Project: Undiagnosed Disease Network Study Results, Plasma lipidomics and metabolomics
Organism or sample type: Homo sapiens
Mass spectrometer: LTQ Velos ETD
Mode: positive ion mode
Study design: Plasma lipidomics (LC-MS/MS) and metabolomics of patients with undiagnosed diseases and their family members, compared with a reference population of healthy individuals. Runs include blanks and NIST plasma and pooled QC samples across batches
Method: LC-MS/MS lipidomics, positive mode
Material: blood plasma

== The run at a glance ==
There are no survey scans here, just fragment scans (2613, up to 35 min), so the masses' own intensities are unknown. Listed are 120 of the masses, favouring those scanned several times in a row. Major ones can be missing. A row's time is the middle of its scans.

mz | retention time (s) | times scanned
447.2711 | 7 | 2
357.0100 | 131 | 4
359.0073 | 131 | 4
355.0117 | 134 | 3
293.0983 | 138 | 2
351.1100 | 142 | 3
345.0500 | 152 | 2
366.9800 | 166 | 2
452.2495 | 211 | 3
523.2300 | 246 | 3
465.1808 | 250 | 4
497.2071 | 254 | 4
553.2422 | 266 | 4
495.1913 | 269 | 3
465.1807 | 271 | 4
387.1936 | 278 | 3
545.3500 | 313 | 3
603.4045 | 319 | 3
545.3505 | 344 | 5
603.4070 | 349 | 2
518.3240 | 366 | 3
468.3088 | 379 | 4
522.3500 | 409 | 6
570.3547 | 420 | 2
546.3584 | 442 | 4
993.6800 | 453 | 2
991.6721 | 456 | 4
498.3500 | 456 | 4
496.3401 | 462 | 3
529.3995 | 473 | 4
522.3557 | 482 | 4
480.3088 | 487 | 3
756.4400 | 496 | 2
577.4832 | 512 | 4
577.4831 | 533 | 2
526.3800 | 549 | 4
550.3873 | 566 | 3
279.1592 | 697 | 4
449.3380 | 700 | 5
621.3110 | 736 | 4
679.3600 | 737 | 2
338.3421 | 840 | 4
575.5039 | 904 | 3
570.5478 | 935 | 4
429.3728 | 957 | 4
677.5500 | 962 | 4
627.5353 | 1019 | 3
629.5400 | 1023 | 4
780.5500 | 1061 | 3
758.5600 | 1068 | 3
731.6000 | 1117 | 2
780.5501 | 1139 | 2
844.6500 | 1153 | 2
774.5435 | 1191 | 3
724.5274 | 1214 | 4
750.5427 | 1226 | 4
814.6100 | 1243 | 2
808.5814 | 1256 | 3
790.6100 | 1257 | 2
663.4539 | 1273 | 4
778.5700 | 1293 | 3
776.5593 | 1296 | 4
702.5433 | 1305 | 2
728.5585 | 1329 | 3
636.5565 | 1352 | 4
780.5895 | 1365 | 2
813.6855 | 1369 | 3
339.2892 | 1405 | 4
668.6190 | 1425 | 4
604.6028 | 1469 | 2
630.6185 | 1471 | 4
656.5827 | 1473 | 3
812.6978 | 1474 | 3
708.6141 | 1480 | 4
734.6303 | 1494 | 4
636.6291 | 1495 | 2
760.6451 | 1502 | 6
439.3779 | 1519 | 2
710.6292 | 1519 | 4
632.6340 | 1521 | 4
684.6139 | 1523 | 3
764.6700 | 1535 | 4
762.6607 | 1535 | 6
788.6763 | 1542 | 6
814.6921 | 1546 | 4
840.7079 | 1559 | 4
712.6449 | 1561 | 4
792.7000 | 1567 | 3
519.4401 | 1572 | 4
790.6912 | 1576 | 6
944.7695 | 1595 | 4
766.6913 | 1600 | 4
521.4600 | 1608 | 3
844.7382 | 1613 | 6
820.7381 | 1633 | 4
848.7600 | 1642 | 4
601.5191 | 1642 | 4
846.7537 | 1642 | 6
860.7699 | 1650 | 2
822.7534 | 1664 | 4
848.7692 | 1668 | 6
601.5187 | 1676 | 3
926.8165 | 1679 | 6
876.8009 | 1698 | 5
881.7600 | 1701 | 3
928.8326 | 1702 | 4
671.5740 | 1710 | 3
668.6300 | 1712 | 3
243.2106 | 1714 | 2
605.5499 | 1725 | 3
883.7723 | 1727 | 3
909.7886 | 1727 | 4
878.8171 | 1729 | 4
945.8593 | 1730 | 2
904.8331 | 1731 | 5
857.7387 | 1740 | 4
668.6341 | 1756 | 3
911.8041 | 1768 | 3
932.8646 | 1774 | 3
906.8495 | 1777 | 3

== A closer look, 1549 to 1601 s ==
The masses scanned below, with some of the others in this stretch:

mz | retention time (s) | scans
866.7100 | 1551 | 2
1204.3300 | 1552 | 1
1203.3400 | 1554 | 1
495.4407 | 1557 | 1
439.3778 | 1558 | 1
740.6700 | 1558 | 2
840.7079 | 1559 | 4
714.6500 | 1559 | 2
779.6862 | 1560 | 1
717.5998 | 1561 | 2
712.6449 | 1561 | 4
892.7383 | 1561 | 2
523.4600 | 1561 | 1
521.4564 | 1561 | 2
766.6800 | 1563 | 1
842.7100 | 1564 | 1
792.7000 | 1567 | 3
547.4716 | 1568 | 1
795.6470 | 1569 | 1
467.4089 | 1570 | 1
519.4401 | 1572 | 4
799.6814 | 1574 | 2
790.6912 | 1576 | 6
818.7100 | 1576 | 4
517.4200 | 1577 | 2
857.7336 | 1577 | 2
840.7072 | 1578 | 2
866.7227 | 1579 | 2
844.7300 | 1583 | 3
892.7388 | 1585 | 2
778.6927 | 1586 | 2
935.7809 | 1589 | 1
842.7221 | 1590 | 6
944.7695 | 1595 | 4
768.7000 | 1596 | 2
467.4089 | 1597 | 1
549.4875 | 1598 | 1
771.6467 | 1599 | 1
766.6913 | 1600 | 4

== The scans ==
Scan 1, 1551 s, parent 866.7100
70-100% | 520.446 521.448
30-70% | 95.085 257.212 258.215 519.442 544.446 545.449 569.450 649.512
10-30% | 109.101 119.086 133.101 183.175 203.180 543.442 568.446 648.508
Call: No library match. No confident formula. Low-mass fragments fit 133.101 C10H13+, 119.086 C9H11+, 109.101 C8H13+, 95.085 C7H11+.

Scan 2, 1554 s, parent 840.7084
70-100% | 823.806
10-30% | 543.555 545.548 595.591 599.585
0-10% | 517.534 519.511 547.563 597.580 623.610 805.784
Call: Composition C53H94NO6+; not identified further. A better scan would help confirm this. Much of the strong signal is not assigned to this ion.

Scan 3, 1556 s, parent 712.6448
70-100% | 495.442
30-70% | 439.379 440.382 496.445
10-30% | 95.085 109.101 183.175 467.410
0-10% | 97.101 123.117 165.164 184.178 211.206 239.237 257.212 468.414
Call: Lipid: TG 40:0 (C43H82O6, [M+NH4]+).
Peaks: 495.442: C31H59O4+; 467.410: C29H55O4+; 439.379: C27H51O4+; 239.237: C16H31O+; 183.175: C12H23O+; 123.117: C9H15+; 109.101: C8H13+; 95.085: C7H11+

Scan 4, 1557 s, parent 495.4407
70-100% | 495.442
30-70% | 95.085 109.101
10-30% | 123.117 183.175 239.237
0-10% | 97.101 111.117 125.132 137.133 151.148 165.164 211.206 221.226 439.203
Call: Composition C31H59O4+; not identified further. Likely class: Glycerolipids.
Peaks: 495.442: C31H59O4+ precursor; 239.237: C16H31O+; 221.226: C16H29+; 183.175: C12H23O+; 165.164: C12H21+; 151.148: C11H19+; 137.133: C10H17+; 123.117: C9H15+; 111.117: C8H15+; 109.101: C8H13+; 97.101: C7H13+; 95.085: C7H11+

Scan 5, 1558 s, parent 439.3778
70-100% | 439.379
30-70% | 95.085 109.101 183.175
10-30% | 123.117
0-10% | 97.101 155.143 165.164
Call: Best ion formula, uncertain: C27H51O4+. Likely class: Glycerolipids.
Peaks: 439.379: C27H51O4+ precursor; 183.175: C12H23O+; 165.164: C12H21+; 123.117: C9H15+; 109.101: C8H13+; 97.101: C7H13+; 95.085: C7H11+

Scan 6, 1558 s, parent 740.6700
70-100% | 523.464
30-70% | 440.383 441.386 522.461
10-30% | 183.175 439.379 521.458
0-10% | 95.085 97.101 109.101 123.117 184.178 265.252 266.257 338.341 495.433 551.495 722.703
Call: Best ion formula, uncertain: C45H88NO6+. The selected precursor is its M+2 isotope peak.

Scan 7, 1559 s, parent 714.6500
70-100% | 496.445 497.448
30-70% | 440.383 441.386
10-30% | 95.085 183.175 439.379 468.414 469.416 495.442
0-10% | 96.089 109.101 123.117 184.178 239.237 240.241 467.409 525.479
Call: Best ion formula, uncertain: C43H86NO6+. The selected precursor is its M+2 isotope peak.

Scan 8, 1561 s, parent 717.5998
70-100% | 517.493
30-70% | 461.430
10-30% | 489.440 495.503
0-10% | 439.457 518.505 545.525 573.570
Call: Elutes with scan 3, and the two masses fit one molecule, C43H82O6, as [M+NH4]+ there and [M+Na]+ here. That would make the ion C43H82NaO6+.
Peaks: 545.525: C35H70NaO2+; 517.493: C33H66NaO2+

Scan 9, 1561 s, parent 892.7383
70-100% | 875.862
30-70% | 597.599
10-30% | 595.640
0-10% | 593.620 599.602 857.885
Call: Best ion formula, uncertain: C57H98NO6+. Much of the strong signal is not assigned to this ion.

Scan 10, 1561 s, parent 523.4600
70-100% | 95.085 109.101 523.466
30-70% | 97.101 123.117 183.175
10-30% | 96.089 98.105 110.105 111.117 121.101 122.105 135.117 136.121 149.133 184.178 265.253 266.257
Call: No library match. Tentative formulas, best first: C35H59N2O+ 0.13. Low-mass fragments fit 149.133 C11H17+, 135.117 C10H15+, 123.117 C9H15+, 121.101 C9H13+, 111.117 C8H15+, 109.101 C8H13+, 97.101 C7H13+, 95.085 C7H11+.

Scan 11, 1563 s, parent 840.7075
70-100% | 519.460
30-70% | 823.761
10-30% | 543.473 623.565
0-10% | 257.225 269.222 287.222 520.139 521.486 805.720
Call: Best ion formula, uncertain: C53H94NO6+. Likely class: Glycerolipids.
Peaks: 623.565: C42H73NO2+•; 519.460: C30H63O6+; 287.222: C16H31O4+

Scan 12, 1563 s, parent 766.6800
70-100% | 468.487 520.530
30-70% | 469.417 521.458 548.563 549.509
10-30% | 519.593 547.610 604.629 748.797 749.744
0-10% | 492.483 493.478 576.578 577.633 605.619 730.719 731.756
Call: Best ion formula, uncertain: C47H90NO6+. The selected precursor is its M+2 isotope peak.

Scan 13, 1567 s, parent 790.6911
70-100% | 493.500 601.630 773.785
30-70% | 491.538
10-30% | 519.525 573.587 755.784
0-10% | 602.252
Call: Best ion formula, uncertain: C49H92NO6+.
Peaks: 601.630: C42H81O+; 493.500: C33H65O2+

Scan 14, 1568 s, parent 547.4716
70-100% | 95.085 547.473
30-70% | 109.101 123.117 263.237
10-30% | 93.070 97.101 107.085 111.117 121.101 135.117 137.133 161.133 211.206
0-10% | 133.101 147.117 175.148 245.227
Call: Composition C35H63O4+; not identified further. Likely class: Glycerolipids.
Peaks: 547.473: C35H63O4+ precursor; 263.237: C18H31O+; 245.227: C18H29+; 211.206: C14H27O+; 175.148: C13H19+; 161.133: C12H17+; 147.117: C11H15+; 137.133: C10H17+; 135.117: C10H15+; 133.101: C10H13+; 123.117: C9H15+; 121.101: C9H13+; 111.117: C8H15+; 109.101: C8H13+; 107.085: C8H11+; 97.101: C7H13+; 95.085: C7H11+; 93.070: C7H9+

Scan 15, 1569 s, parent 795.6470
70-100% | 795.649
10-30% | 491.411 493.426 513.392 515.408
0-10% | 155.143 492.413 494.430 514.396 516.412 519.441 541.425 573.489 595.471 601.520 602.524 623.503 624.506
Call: Best ion formula, uncertain: C49H88NaO6+.
Peaks: 795.649: C49H88NaO6+ precursor; 623.503: C39H68NaO4+; 595.471: C37H64NaO4+; 493.426: C31H57O4+; 491.411: C31H55O4+; 155.143: C10H19O+

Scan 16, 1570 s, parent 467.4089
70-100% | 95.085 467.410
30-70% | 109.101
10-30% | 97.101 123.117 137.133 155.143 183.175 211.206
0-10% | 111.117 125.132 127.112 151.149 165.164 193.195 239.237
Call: Best ion formula, uncertain: C29H55O4+.
Peaks: 467.410: C29H55O4+ precursor; 239.237: C16H31O+; 211.206: C14H27O+; 183.175: C12H23O+; 165.164: C12H21+; 155.143: C10H19O+; 137.133: C10H17+; 127.112: C8H15O+; 123.117: C9H15+; 111.117: C8H15+; 109.101: C8H13+; 97.101: C7H13+; 95.085: C7H11+

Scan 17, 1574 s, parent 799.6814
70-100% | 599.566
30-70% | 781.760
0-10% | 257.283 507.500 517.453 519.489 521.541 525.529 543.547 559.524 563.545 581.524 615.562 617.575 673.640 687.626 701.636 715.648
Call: Best ion formula, uncertain: C51H91O6+. Another ion of the same compound would help confirm this.

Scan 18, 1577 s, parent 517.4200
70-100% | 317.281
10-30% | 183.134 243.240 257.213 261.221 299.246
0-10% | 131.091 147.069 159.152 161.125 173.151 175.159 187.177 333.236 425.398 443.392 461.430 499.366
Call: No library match. Tentative formulas, best first: C28H57N2O6+ 0.11.

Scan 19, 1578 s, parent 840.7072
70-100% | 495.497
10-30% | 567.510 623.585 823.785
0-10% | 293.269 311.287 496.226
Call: Best ion formula, uncertain: C53H94NO6+. A better scan would help confirm this.

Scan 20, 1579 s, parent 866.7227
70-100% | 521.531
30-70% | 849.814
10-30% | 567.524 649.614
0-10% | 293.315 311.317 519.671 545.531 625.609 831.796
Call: C55H96NO6+; most likely C55H92O6 as [M+NH4]+. No structure assigned. Likely class: Glycerolipids. A better scan would help confirm this.
Peaks: 649.614: C42H81O4+; 545.531: C37H69O2+; 521.531: C35H69O2+

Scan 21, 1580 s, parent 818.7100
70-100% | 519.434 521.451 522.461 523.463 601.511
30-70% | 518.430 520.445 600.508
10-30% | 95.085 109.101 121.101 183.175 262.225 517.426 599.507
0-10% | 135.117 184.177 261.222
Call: Best ion formula, uncertain: C51H94NO6+. The selected precursor is its M+2 isotope peak.

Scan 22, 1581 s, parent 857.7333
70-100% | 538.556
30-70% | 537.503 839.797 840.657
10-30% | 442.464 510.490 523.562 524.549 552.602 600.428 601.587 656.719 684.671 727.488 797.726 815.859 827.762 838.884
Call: Best ion formula, uncertain: C53H97N2O6+. Another ion of the same compound would help confirm this.
Peaks: 797.726: C52H95NO4+•; 601.587: C36H77N2O4+; 538.556: C35H72NO2+; 537.503: C38H65O+; 510.490: C32H64NO3+; 442.464: C28H60NO2+

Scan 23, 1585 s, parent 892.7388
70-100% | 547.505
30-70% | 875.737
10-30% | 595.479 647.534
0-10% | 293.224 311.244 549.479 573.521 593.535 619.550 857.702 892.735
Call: Composition C57H98NO6+; not identified further. A better scan would help confirm this.

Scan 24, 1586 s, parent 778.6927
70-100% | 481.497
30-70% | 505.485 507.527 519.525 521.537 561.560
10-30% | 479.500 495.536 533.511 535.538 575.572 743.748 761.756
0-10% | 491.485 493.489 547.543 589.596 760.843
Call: Best ion formula, uncertain: C48H92NO6+.

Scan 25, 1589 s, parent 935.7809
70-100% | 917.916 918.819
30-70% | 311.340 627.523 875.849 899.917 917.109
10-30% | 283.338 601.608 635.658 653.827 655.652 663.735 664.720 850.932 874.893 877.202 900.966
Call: Best ion formula, uncertain: C59H103N2O6+. Another ion of the same compound would help confirm this.

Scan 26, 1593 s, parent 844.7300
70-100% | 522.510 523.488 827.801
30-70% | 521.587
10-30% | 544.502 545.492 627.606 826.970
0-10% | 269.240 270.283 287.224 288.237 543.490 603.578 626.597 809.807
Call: Composition C53H96NO6+; not identified further. The selected precursor is its M+2 isotope peak.

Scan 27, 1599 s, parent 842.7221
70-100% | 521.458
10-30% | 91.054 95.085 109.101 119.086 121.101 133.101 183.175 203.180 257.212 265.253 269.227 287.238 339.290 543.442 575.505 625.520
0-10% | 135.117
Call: Lipid: TG 50:5 (C53H92O6, [M+NH4]+). Sum composition; the individual chains are not resolved.
Peaks: 625.520: C41H69O4+; 575.505: C37H67O4+; 543.442: C35H59O4+; 521.458: C33H61O4+; 339.290: C21H39O3+; 287.238: C20H31O+; 269.227: C20H29+; 265.253: C18H33O+; 257.212: C15H29O3+; 203.180: C15H23+; 183.175: C12H23O+; 135.117: C10H15+; 133.101: C10H13+; 121.101: C9H13+; 119.086: C9H11+; 109.101: C8H13+; 95.085: C7H11+; 91.054: C7H7+

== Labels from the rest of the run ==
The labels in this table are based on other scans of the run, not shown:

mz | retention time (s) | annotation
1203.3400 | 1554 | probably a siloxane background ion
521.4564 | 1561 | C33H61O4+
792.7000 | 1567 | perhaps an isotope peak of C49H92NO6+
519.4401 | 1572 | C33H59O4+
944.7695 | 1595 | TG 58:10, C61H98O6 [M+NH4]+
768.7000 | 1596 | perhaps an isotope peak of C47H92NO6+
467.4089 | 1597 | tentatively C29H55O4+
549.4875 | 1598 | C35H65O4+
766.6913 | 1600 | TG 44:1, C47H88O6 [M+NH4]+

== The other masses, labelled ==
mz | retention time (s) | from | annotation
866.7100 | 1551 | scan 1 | no label
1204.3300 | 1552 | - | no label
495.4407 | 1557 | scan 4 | C31H59O4+
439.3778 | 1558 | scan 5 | tentatively C27H51O4+
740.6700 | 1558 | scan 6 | perhaps an isotope peak of C45H88NO6+
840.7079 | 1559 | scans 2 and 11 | probably C53H94NO6+ (the spectrum may be mixed)
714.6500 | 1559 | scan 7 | perhaps an isotope peak of C43H86NO6+
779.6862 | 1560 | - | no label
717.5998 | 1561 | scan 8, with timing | probably [M+Na]+ of the molecule that gives 712.6449 (TG 40:0)
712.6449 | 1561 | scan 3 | TG 40:0, C43H82O6 [M+NH4]+
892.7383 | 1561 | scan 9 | tentatively C57H98NO6+ (the spectrum may be mixed)
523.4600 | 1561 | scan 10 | no label
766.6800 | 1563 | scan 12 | perhaps an isotope peak of C47H90NO6+
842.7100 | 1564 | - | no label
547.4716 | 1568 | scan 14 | C35H63O4+
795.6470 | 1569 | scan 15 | tentatively C49H88NaO6+
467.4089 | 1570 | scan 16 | tentatively C29H55O4+
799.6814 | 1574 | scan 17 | tentatively C51H91O6+
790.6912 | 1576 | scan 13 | tentatively C49H92NO6+
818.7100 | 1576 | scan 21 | perhaps an isotope peak of C51H94NO6+
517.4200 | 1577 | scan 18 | no label
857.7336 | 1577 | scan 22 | tentatively C53H97N2O6+
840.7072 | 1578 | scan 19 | tentatively C53H94NO6+
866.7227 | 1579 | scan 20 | probably C55H92O6 [M+NH4]+
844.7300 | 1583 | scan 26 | perhaps an isotope peak of C53H96NO6+
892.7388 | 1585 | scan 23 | probably C57H98NO6+
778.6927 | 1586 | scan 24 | tentatively C48H92NO6+
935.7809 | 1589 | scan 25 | tentatively C59H103N2O6+
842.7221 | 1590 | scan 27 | TG 50:5, C53H92O6 [M+NH4]+
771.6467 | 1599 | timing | probably [M+Na]+ of the molecule that gives 766.6913 (TG 44:1)

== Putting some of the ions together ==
- At 1561 s, 2 masses probably come from one molecule, TG 40:0 (C43H82O6): 712.6449 [M+NH4]+ and 717.5998 [M+Na]+.
- At 1600 s, 2 masses probably come from one molecule, TG 44:1 (C47H88O6): 766.6913 [M+NH4]+ and 771.6467 [M+Na]+.